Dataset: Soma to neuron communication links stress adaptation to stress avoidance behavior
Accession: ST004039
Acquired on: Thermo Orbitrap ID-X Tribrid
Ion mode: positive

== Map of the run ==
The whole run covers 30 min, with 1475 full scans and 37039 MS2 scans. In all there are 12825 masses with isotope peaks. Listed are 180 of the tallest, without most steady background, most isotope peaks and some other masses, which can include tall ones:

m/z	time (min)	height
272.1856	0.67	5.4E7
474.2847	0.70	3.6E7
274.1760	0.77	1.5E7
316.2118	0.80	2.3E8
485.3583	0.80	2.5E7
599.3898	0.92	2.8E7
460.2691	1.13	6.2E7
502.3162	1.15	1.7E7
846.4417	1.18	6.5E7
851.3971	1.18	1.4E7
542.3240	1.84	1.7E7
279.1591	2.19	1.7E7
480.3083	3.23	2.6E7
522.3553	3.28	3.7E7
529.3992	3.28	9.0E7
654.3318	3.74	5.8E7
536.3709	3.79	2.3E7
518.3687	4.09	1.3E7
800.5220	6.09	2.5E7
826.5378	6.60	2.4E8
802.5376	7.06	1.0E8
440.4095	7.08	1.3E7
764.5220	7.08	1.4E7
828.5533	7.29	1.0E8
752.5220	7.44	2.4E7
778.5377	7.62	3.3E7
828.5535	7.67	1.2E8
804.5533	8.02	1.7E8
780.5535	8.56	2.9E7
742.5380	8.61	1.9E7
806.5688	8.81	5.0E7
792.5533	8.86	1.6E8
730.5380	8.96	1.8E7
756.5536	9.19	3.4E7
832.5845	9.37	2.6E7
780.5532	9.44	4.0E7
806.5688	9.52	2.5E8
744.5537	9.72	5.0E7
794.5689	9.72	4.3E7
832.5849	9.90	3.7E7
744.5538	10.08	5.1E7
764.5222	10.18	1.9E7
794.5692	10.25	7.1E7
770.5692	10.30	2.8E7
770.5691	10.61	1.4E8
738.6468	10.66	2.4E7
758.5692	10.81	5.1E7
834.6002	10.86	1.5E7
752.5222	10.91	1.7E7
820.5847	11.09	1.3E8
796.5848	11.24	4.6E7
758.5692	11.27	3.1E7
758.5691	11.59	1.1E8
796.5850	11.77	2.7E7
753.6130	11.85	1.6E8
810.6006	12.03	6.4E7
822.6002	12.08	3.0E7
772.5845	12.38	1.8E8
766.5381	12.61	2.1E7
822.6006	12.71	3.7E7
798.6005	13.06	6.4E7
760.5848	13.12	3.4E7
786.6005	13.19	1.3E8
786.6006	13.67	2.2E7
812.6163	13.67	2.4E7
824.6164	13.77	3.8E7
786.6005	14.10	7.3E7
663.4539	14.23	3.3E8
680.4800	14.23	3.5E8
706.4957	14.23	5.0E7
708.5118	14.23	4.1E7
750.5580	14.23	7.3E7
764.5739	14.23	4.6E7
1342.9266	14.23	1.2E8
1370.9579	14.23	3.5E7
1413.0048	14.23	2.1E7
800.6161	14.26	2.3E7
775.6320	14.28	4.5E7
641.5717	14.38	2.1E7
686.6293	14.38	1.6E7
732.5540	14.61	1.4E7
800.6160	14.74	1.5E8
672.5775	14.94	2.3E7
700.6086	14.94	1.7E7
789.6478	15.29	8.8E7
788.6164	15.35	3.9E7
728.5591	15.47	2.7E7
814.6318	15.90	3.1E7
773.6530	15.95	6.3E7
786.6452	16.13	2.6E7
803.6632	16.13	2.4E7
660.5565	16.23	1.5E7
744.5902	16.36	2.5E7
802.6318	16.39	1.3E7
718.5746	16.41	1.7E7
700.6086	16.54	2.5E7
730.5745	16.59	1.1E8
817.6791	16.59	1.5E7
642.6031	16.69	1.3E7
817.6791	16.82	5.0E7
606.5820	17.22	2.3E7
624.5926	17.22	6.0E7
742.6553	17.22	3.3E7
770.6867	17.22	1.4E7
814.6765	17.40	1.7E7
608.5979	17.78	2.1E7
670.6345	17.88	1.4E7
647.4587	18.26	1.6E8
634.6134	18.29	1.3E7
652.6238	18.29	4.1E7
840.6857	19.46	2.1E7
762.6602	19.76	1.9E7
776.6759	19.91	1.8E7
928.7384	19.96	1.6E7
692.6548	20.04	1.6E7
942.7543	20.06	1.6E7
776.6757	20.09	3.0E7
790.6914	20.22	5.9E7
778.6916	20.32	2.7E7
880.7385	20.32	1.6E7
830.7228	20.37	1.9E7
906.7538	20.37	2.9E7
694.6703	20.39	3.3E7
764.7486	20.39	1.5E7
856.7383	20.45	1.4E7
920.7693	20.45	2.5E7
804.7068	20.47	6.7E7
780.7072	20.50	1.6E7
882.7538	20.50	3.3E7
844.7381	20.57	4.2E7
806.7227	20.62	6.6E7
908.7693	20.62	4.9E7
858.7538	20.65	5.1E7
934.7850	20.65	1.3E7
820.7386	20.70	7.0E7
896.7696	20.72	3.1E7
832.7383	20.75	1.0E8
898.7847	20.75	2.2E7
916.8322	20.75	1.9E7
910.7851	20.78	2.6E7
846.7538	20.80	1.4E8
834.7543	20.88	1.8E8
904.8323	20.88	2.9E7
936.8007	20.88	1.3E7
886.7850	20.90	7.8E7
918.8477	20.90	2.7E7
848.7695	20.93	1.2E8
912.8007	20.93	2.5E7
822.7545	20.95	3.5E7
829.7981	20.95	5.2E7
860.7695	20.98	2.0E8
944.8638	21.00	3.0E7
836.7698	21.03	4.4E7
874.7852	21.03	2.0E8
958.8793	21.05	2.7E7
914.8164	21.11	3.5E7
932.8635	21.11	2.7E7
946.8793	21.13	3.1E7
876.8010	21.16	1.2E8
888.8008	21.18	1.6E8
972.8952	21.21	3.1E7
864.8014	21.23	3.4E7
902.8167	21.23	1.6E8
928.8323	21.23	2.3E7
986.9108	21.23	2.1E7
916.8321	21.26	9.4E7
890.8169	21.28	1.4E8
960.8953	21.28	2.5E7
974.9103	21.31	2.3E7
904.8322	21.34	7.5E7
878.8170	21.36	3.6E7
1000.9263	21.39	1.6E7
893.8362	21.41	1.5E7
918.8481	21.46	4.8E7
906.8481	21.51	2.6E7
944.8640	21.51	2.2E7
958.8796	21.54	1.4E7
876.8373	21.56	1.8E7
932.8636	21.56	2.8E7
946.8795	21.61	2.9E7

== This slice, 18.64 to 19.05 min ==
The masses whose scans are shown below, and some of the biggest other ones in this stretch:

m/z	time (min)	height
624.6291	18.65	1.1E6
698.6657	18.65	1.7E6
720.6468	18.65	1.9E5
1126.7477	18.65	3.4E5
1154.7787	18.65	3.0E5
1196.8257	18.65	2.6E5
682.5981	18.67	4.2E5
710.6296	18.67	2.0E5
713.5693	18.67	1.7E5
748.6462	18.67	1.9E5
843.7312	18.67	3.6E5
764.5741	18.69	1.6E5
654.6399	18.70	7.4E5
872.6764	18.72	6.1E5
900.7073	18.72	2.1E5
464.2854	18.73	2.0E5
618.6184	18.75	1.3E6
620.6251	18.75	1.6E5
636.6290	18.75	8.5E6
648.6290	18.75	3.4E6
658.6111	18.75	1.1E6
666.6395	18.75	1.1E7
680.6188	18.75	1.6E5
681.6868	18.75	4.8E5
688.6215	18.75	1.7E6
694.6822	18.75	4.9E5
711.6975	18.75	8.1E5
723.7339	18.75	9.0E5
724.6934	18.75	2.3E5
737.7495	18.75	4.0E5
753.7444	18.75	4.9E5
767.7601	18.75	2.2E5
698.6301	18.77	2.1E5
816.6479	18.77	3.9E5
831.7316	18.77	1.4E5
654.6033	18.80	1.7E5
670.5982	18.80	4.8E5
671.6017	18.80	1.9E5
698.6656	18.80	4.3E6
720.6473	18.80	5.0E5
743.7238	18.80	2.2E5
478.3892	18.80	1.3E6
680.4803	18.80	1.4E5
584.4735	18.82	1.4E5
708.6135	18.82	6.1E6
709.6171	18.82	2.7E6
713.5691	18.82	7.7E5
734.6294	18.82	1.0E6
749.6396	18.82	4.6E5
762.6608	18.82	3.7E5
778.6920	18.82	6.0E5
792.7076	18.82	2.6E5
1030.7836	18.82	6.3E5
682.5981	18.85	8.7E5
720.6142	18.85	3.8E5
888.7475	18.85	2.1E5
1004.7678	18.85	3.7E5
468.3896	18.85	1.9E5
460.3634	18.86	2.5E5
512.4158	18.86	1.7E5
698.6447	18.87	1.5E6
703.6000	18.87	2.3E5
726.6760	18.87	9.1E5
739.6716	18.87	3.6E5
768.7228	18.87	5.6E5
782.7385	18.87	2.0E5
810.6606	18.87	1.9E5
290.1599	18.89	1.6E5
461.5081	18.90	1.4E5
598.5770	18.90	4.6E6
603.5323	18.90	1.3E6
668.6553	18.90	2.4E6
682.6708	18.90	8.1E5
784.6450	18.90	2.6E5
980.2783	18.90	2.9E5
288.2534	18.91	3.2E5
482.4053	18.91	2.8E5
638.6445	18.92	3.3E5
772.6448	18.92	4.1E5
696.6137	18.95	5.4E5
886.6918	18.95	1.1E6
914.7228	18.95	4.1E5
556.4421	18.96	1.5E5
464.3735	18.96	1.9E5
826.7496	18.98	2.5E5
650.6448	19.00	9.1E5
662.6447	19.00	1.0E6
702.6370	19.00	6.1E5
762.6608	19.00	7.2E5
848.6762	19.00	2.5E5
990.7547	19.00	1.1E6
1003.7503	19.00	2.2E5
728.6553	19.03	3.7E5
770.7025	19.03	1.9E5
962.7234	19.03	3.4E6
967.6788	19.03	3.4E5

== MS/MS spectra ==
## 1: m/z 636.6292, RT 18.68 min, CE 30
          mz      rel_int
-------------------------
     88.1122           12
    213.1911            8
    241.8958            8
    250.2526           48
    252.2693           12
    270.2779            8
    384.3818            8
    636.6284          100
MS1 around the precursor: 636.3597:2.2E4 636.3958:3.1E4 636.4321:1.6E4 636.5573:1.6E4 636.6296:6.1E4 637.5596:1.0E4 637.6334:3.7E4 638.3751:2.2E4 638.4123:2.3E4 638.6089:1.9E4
Likely formula C41H81NO3 ([M+H]+, ion C41H82NO3+). Class: Sphingolipids. The spectrum may be mixed.
Peak assignments: m/z 88.1122 C5H14N+ | m/z 250.2526 C17H32N+ | m/z 270.2779 C17H36NO+ | m/z 636.6284 C41H82NO3+ (precursor)

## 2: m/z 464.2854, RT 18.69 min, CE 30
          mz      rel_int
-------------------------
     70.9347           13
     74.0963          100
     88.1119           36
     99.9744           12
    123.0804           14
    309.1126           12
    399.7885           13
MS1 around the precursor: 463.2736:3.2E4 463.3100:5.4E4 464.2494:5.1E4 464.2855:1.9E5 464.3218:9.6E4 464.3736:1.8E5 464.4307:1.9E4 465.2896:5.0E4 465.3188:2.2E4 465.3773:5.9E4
Candidate ion formulas, none certain: C22H42NO9+ 0.64. By mass alone: 123.0804 C8H11O+, 88.1119 C5H14N+, 74.0963 C4H12N+. The spectrum may be mixed.

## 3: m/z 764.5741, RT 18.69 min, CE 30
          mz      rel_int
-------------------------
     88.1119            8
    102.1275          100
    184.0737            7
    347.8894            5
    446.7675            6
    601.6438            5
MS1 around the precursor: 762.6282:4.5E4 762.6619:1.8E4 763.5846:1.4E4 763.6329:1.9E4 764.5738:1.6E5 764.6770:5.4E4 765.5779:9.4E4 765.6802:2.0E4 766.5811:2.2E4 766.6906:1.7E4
By mass alone: 102.1275 C6H16N+, 88.1119 C5H14N+.

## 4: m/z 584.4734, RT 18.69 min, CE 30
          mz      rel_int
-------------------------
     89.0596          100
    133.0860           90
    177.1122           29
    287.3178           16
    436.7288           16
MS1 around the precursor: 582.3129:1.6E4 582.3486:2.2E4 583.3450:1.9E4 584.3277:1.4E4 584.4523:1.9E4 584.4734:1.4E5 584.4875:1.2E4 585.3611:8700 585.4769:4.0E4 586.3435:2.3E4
Likely formula C30H62O9 ([M+NH4]+, ion C30H66NO9+).
Peak assignments: m/z 89.0596 C4H9O2+ | m/z 133.0860 C6H13O3+ | m/z 177.1122 C8H17O4+
Structure candidates for C30H62O9 [M+NH4]+, most likely first: 34% CCCCCCCCCCCCCCOCCOCCOCCOCCOCCOCCOCCOCCO | 7% CCCCCCCCOCCOCCOCCOCCOCCOCCOCCOCCOCCCCCC | 5% CCCCCCCOCCOCCOCCOCCOCCOCCOCCOCCOCCCCCCC | 54% not listed

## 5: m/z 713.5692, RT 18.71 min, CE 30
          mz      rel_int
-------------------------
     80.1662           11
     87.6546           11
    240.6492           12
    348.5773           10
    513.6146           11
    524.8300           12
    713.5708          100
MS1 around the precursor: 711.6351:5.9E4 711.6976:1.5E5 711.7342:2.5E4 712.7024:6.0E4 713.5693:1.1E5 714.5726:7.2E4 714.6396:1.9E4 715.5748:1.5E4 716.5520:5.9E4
The ion is C43H78NaO6+. This scan alone may not settle the call.

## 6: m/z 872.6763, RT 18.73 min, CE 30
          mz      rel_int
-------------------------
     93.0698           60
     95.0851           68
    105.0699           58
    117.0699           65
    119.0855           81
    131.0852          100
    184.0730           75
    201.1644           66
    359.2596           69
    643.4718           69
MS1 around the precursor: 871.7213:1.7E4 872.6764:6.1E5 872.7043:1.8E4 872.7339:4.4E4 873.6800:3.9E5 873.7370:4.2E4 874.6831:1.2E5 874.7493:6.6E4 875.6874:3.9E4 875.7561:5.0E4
Level 4: C56H90NO6+.
Peak assignments: m/z 93.0698 C7H9+ | m/z 95.0851 C7H11+ | m/z 105.0699 C8H9+ | m/z 117.0699 C9H9+ | m/z 119.0855 C9H11+ | m/z 131.0852 C10H11+ | m/z 201.1644 C15H21+ | m/z 359.2596 C26H33N+• | m/z 643.4718 C43H63O4+

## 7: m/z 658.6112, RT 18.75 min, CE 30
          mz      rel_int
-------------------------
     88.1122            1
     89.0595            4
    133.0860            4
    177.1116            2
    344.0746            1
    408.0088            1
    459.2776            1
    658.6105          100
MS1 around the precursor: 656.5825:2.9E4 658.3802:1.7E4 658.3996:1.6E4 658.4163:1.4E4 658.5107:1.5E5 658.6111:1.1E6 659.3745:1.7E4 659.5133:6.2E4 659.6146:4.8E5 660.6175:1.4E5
Appears at about the same time as scan 1, and the two masses fit one molecule, C41H81NO3, as [M+H]+ there and [M+Na]+ here. A weak lead: Cer 41:1;O2, C41H81NO3, [M+Na]+.
Peak assignments: m/z 88.1122 C5H14N+ | m/z 658.6105 C41H81NNaO3+ (precursor)

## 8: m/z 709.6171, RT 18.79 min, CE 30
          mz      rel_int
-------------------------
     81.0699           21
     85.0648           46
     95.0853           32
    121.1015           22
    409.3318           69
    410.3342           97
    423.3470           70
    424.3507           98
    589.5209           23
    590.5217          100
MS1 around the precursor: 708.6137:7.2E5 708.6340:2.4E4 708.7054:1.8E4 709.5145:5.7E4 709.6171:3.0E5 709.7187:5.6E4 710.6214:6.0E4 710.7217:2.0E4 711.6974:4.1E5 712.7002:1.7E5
The ion is C43H82NO6+. Class: Glycerolipids. The selected precursor is its M+1 isotope peak.

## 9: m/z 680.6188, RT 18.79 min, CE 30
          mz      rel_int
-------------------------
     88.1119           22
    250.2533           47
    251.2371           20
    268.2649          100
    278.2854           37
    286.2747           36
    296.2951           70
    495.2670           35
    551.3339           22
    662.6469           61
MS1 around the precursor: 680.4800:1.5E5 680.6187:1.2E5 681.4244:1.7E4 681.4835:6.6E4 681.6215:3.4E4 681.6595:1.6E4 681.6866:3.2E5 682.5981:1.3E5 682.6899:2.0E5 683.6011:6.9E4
The ion is C42H82NO5+. This scan alone may not settle the call. The spectrum may be mixed.

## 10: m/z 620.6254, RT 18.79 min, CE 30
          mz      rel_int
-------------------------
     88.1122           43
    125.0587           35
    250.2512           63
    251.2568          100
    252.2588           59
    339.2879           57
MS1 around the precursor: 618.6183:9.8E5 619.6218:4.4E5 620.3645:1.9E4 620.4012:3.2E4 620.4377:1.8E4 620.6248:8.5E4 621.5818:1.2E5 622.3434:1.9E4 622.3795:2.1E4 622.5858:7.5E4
Ion formula probably C41H80NO2+. The selected precursor is its M+2 isotope peak.

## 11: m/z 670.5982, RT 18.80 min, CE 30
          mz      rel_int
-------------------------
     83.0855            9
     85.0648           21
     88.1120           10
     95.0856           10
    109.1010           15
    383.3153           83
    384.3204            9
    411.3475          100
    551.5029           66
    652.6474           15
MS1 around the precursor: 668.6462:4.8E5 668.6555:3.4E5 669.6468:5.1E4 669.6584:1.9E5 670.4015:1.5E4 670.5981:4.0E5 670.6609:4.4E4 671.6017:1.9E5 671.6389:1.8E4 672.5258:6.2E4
The ion is C40H80NO6+. Class: Glycerolipids.
Peak assignments: m/z 83.0855 C6H11+ | m/z 85.0648 C5H9O+ | m/z 95.0856 C7H11+ | m/z 109.1010 C8H13+ | m/z 383.3153 C23H43O4+ | m/z 551.5029 C35H67O4+

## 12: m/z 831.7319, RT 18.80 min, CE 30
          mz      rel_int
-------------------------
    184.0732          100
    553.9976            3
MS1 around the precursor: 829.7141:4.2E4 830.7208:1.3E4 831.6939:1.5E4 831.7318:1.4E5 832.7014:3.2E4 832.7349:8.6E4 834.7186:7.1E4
The ion is C48H100N2O6P+. Class: Sphingolipids. This scan alone may not settle the call.
Peak assignments: m/z 184.0732 C5H15NO4P+

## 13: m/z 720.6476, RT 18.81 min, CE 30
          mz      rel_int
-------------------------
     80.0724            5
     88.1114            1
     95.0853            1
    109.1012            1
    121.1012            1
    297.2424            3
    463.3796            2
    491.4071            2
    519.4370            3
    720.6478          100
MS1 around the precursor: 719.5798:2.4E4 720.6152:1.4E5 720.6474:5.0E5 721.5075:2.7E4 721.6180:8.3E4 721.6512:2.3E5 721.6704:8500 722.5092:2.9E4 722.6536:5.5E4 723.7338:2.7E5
Ion formula probably C43H87NNaO5+. Another ion of the same compound would help confirm this.
Peak assignments: m/z 88.1114 C5H14N+ | m/z 95.0853 C7H11+ | m/z 109.1012 C8H13+ | m/z 121.1012 C9H13+ | m/z 297.2424 C18H33O3+ | m/z 491.4071 C29H56NaO4+ | m/z 519.4370 C31H60NaO4+ | m/z 720.6478 C43H87NNaO5+ (precursor)

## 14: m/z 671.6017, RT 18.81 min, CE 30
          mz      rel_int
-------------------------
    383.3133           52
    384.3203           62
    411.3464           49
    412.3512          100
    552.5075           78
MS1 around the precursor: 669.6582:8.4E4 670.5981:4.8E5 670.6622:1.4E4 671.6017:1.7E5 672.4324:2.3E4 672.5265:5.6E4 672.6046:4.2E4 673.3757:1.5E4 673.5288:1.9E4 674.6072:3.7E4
The ion is C40H80NO6+. The selected precursor is its M+1 isotope peak.

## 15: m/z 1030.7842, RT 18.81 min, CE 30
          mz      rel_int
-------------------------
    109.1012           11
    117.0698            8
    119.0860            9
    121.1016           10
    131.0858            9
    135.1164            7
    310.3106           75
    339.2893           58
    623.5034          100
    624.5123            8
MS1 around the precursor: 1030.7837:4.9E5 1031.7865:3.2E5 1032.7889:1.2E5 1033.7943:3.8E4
Likely formula C61H108NO9P ([M+H]+, ion C61H109NO9P+). Class: Glycerophospholipids.
Peak assignments: m/z 109.1012 C8H13+ | m/z 117.0698 C9H9+ | m/z 119.0860 C9H11+ | m/z 121.1016 C9H13+ | m/z 131.0858 C10H11+ | m/z 135.1164 C10H15+ | m/z 310.3106 C20H40NO+ | m/z 339.2893 C21H39O3+ | m/z 623.5034 C41H67O4+ | m/z 624.5123 C37H71NO4P+
Structure candidates for C61H108NO9P [M+H]+, most likely first: 28% CCC=CCC=CCC=CCC=CCC=CCCCC(=O)OC(COC(=O)CCCCCCCC=CCCCCCCCC)COP(=O)(O)OCCNC(=O)CCCCCCCCCCCCCCCCC | 19% CCC=CCC=CCC=CCC=CCC=CCCCC(=O)OCC(COP(=O)(O)OCCNC(=O)CCCCCCCCCCCCCCCCC)OC(=O)CCCCCCCC=CCCCCCCCC | 53% not listed

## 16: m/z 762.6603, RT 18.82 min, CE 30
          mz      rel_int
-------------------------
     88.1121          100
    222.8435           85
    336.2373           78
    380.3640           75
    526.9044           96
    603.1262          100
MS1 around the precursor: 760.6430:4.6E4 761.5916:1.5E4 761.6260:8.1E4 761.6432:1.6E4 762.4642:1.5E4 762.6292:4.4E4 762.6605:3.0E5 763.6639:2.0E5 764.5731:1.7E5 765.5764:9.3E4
Ion formula probably C47H88NO6+. This scan alone may not settle the call.

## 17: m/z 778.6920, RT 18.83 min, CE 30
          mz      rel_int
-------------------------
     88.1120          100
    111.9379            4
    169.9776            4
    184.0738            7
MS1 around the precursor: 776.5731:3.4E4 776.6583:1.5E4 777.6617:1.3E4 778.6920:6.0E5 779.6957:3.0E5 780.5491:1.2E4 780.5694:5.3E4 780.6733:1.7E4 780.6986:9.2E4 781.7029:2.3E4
Ion formula probably C48H92NO6+.
Peak assignments: m/z 88.1120 C5H14N+

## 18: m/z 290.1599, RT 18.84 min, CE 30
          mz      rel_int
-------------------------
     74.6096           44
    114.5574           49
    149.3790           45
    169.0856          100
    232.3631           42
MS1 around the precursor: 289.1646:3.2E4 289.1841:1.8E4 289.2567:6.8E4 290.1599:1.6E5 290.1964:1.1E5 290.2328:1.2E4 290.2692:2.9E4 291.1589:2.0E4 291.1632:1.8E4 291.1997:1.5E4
Ion formula probably C13H24NO6+. This scan alone may not settle the call. The spectrum may be mixed.

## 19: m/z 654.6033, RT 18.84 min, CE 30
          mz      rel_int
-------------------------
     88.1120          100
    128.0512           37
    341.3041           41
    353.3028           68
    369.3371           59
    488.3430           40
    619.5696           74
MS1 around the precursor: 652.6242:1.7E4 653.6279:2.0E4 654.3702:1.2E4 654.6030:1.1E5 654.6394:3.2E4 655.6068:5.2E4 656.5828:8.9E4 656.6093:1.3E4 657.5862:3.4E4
The ion is C40H80NO5+.

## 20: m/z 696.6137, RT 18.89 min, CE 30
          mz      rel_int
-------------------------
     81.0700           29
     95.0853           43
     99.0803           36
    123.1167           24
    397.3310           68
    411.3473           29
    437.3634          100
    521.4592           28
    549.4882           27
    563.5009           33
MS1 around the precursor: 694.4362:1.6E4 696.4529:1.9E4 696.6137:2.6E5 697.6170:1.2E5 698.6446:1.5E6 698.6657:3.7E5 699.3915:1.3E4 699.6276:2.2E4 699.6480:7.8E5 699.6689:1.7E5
triacylglycerol; TG 39:1; C42H78O6; [M+NH4]+.
Peak assignments: m/z 81.0700 C6H9+ | m/z 95.0853 C7H11+ | m/z 99.0803 C6H11O+ | m/z 123.1167 C9H15+ | m/z 397.3310 C24H45O4+ | m/z 411.3473 C25H47O4+ | m/z 549.4882 C35H65O4+ | m/z 563.5009 C36H67O4+

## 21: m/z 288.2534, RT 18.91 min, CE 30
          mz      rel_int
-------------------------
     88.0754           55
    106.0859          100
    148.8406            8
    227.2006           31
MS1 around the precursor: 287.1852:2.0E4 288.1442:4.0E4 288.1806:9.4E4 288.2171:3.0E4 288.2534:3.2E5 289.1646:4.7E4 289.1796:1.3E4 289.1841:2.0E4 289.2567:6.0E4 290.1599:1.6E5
[M+H]+ of C16H33NO3: Lauryl diethanolamide, CCCCCCCCCCCC(=O)N(CCO)CCO, or an isomer much like it. Class: Fatty Acyls.
Peak assignments: m/z 88.0754 C4H10NO+ | m/z 106.0859 C4H12NO2+ | m/z 227.2006 C14H27O2+ loss of C2H7NO
Structure candidates for C16H33NO3 [M+H]+, most likely first: 16% Lauryl diethanolamide, CCCCCCCCCCCC(=O)N(CCO)CCO | 84% not listed

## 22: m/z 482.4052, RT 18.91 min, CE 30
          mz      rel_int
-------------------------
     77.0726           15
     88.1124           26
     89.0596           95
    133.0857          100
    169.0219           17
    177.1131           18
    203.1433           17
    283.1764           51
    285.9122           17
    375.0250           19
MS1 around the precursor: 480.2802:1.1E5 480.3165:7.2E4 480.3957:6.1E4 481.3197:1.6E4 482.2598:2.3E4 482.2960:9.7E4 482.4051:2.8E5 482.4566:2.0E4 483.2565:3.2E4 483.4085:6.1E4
The ion is C25H56NO7+. Class: Organooxygen compounds.
Peak assignments: m/z 203.1433 C14H19O+

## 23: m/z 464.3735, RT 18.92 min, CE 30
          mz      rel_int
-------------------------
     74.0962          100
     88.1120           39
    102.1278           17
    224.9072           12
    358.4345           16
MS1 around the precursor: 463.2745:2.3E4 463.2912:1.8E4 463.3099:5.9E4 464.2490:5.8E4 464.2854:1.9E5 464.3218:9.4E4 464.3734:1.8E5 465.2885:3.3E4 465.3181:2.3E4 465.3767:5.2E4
The ion is C28H50NO4+.
Peak assignments: m/z 74.0962 C4H12N+ | m/z 88.1120 C5H14N+ | m/z 102.1278 C6H16N+

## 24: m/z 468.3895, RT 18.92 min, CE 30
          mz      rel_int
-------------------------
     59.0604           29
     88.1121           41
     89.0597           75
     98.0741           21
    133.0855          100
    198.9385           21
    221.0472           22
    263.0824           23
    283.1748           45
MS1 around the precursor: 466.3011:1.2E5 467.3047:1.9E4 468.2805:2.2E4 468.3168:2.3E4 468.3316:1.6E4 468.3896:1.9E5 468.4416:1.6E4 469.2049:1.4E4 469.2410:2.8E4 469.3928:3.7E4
The ion is C24H54NO7+. Class: Organooxygen compounds.
Peak assignments: m/z 283.1748 C12H27O7+

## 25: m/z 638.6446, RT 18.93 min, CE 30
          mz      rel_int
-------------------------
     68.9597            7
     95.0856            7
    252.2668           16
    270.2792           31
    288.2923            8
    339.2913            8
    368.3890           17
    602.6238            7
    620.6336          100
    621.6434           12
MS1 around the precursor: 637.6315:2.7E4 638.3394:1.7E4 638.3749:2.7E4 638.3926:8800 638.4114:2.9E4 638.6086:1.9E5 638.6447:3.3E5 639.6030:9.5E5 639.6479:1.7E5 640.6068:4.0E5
Likely formula C41H83NO3 ([M+H]+, ion C41H84NO3+). Class: Sphingolipids.
Peak assignments: m/z 95.0856 C7H11+ | m/z 270.2792 C17H36NO+ | m/z 368.3890 C24H50NO+ | m/z 602.6238 C41H80NO+ loss of 2 H2O | m/z 620.6336 C41H82NO2+ loss of H2O

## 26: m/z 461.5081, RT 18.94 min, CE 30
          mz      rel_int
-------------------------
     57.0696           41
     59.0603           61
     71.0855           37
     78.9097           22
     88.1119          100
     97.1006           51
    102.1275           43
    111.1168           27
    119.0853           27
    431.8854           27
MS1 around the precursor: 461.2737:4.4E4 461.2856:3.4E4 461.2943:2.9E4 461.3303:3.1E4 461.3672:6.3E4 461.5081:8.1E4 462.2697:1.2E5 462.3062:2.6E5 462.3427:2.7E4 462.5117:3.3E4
By mass alone: 119.0853 C9H11+, 111.1168 C8H15+, 102.1275 C6H16N+, 97.1006 C7H13+, 88.1119 C5H14N+, 71.0855 C5H11+, 59.0603 C2H7N2+, 57.0696 C4H9+. The spectrum may be mixed.

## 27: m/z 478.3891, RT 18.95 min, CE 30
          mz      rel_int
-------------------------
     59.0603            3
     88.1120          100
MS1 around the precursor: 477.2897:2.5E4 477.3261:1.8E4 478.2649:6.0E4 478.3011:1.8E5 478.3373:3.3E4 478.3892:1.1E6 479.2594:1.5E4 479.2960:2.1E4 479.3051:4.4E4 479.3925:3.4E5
The ion is C29H52NO4+.
Peak assignments: m/z 88.1120 C5H14N+

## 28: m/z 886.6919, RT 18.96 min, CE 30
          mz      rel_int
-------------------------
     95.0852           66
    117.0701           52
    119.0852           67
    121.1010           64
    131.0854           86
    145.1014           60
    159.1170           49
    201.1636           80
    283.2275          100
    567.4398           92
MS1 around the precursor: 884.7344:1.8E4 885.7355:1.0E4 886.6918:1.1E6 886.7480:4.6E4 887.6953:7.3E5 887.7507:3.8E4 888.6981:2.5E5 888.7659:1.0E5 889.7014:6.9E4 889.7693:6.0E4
[M+NH4]+ of TG 54:11, C57H88O6 (rule-based lipid annotation).
Peak assignments: m/z 95.0852 C7H11+ | m/z 117.0701 C9H9+ | m/z 119.0852 C9H11+ | m/z 121.1010 C9H13+ | m/z 131.0854 C10H11+ | m/z 145.1014 C11H13+ | m/z 159.1170 C12H15+ | m/z 201.1636 C15H21+ | m/z 567.4398 C37H59O4+

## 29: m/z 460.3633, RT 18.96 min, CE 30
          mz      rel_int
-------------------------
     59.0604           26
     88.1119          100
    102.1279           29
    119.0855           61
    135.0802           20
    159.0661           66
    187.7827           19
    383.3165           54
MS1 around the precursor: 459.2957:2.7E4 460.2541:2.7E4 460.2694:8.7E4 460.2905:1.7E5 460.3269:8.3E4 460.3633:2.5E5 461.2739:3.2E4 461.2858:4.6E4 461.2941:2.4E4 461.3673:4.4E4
The ion is C25H50NO6+.
Peak assignments: m/z 119.0855 C9H11+ | m/z 135.0802 C9H11O+

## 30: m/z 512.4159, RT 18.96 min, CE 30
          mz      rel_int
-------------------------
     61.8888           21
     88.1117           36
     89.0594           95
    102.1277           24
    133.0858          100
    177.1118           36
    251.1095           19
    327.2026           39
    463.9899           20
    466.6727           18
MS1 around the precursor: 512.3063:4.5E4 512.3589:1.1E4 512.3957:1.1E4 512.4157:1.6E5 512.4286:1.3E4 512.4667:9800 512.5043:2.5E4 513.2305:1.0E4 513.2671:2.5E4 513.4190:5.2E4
The ion is C26H58NO8+. Class: Organooxygen compounds.
Peak assignments: m/z 89.0594 C4H9O2+ | m/z 133.0858 C6H13O3+ | m/z 177.1118 C8H17O4+

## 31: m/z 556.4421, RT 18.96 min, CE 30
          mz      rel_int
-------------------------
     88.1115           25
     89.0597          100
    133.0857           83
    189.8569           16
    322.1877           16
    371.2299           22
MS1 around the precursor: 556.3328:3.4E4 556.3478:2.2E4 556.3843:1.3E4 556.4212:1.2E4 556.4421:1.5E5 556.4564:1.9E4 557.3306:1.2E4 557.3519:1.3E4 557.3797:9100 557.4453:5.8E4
The ion is C28H62NO9+. Class: Organooxygen compounds.
Peak assignments: m/z 89.0597 C4H9O2+ | m/z 133.0857 C6H13O3+

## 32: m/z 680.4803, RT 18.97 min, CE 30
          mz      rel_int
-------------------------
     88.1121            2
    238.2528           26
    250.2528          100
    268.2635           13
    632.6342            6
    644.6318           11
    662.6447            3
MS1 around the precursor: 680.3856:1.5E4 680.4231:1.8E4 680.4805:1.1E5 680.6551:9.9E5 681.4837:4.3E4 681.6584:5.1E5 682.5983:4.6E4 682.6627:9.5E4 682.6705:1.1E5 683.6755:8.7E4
The ion is C42H67NO4P+. Another ion of the same compound would help confirm this.
Peak assignments: m/z 238.2528 C16H32N+ | m/z 250.2528 C17H32N+ | m/z 268.2635 C17H34NO+

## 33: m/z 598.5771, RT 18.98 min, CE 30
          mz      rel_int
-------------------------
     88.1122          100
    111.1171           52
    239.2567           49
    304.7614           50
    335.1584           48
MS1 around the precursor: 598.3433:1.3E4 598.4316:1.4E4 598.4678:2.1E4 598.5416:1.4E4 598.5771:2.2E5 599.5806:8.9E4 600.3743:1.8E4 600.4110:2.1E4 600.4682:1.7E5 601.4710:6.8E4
The ion is C37H76NO4+.
Peak assignments: m/z 111.1171 C8H15+

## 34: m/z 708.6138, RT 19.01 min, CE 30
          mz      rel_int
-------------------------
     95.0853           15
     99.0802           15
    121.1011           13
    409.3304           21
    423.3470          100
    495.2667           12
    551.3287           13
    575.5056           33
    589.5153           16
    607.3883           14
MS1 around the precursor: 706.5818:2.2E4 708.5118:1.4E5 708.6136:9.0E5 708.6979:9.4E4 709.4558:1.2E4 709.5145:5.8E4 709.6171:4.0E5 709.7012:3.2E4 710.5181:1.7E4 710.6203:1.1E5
The ion is C43H82NO6+. Class: Glycerolipids.
Peak assignments: m/z 95.0853 C7H11+ | m/z 99.0802 C6H11O+ | m/z 121.1011 C9H13+ | m/z 409.3304 C25H45O4+ | m/z 423.3470 C26H47O4+ | m/z 575.5056 C40H65NO+•

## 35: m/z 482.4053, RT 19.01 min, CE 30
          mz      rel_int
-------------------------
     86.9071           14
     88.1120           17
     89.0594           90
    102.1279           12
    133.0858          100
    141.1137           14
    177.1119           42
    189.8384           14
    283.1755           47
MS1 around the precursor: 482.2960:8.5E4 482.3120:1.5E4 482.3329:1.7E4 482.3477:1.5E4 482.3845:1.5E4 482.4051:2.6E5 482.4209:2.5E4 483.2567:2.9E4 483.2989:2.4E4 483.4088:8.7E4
Likely formula C25H52O7 ([M+NH4]+, ion C25H56NO7+). Class: Organooxygen compounds.
Peak assignments: m/z 283.1755 C12H27O7+
Structure candidates for C25H52O7 [M+NH4]+, most likely first: 28% CCCCCCCCCCCCCOCCOCCOCCOCCOCCOCCO | 6% CCCCCCCCCCCC(C)OCCOCCOCCOCCOCCOCCO (in silico) | 66% not listed

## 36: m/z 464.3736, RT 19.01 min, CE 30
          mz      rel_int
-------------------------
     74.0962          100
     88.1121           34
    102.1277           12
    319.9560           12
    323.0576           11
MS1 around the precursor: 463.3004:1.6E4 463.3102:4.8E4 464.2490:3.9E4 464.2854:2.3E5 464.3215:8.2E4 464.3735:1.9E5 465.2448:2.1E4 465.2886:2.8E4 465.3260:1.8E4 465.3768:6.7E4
The ion is C28H50NO4+.
Peak assignments: m/z 74.0962 C4H12N+ | m/z 88.1121 C5H14N+ | m/z 102.1277 C6H16N+

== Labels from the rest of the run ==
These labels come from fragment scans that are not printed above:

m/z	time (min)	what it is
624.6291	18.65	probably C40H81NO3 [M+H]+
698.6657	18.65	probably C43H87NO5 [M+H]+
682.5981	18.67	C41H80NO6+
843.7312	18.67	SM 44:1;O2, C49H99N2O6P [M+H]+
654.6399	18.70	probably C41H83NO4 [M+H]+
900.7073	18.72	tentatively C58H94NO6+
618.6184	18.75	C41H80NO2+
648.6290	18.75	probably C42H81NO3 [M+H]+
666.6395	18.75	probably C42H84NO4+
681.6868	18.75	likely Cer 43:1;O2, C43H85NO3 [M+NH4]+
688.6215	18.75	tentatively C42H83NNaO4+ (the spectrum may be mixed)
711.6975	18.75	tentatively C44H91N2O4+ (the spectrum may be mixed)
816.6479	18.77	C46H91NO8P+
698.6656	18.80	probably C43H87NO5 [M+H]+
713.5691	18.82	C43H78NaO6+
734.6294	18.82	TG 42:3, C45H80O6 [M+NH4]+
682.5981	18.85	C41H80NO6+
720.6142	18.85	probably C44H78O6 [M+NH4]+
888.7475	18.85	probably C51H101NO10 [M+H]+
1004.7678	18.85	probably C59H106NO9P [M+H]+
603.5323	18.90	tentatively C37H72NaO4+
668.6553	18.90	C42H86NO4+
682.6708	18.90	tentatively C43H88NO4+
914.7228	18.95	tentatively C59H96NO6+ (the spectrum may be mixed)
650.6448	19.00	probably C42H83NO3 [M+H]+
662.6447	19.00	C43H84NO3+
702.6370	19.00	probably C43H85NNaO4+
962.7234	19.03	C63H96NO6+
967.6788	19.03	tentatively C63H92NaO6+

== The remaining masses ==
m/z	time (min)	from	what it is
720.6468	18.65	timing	probably [M+Na]+ of the molecule that gives 698.6657 (C43H87NO5)
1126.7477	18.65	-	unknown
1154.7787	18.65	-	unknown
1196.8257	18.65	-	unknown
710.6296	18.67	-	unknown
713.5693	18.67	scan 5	probably C43H78NaO6+
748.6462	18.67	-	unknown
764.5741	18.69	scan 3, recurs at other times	unknown (perhaps background, or a peak's tail)
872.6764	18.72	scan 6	C56H90NO6+
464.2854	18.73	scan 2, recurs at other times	unknown (perhaps background, or a peak's tail)
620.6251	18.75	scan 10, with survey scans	probably an isotope peak of 618.6184
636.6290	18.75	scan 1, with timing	probably [M+H]+ of the molecule that gives 658.6111 (tentatively Cer 41:1;O2)
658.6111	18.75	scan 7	tentatively Cer 41:1;O2, C41H81NO3 [M+Na]+
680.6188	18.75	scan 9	probably C42H82NO5+ (the spectrum may be mixed)
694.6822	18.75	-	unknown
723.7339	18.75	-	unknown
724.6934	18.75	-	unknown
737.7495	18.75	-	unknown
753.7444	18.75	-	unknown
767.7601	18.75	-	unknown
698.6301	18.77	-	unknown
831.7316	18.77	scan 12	probably C48H100N2O6P+
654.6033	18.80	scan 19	probably C40H80NO5+
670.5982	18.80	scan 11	C40H80NO6+
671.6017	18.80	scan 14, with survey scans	probably an isotope peak of 670.5982
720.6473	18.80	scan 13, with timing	probably [M+Na]+ of the molecule that gives 698.6656 (C43H87NO5)
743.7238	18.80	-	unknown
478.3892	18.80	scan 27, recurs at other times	C29H52NO4+ (perhaps background, or a peak's tail)
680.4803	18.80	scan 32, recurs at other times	probably C42H67NO4P+ (perhaps background, or a peak's tail)
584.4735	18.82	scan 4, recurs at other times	probably C30H62O9 [M+NH4]+ (perhaps background, or a peak's tail)
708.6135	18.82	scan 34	C43H82NO6+
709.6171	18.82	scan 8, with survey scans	probably an isotope peak of 708.6135
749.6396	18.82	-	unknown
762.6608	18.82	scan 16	tentatively C47H88NO6+
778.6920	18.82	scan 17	tentatively C48H92NO6+
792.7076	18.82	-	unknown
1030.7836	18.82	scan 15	probably C61H108NO9P [M+H]+
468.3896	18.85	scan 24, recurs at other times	C24H54NO7+ (perhaps background, or a peak's tail)
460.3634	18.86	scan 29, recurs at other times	C25H50NO6+ (perhaps background, or a peak's tail)
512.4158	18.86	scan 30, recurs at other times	C26H58NO8+ (perhaps background, or a peak's tail)
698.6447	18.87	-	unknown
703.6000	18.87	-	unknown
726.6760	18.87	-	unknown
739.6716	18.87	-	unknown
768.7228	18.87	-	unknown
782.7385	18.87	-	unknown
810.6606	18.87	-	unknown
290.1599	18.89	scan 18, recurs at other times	tentatively C13H24NO6+ (the spectrum may be mixed) (perhaps background, or a peak's tail)
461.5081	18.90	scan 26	unknown
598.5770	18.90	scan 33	C37H76NO4+
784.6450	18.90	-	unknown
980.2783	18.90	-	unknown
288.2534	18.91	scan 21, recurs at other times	Lauryl diethanolamide or an isomer, C16H33NO3 [M+H]+, usually a lab contaminant (perhaps background, or a peak's tail)
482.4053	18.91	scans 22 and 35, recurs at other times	probably C25H52O7 [M+NH4]+ (perhaps background, or a peak's tail)
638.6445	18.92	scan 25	probably C41H83NO3 [M+H]+
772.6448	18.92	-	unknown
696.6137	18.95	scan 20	TG 39:1, C42H78O6 [M+NH4]+
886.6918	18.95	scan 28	TG 54:11, C57H88O6 [M+NH4]+
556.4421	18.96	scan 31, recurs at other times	C28H62NO9+ (perhaps background, or a peak's tail)
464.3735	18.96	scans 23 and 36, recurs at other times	C28H50NO4+ (perhaps background, or a peak's tail)
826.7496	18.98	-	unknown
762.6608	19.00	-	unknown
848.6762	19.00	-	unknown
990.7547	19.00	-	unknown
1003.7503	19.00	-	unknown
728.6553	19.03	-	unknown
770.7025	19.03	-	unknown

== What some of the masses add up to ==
- At 18.65 min, 2 masses probably come from one molecule, C43H87NO5: 698.6657 [M+H]+ and 720.6468 [M+Na]+.
- At 18.75 min, 2 masses probably come from one molecule, tentatively Cer 41:1;O2 (C41H81NO3): 658.6111 [M+Na]+ and 636.6290 [M+H]+.
- At 18.80 min, 2 masses probably come from one molecule, C43H87NO5: 698.6656 [M+H]+ and 720.6473 [M+Na]+.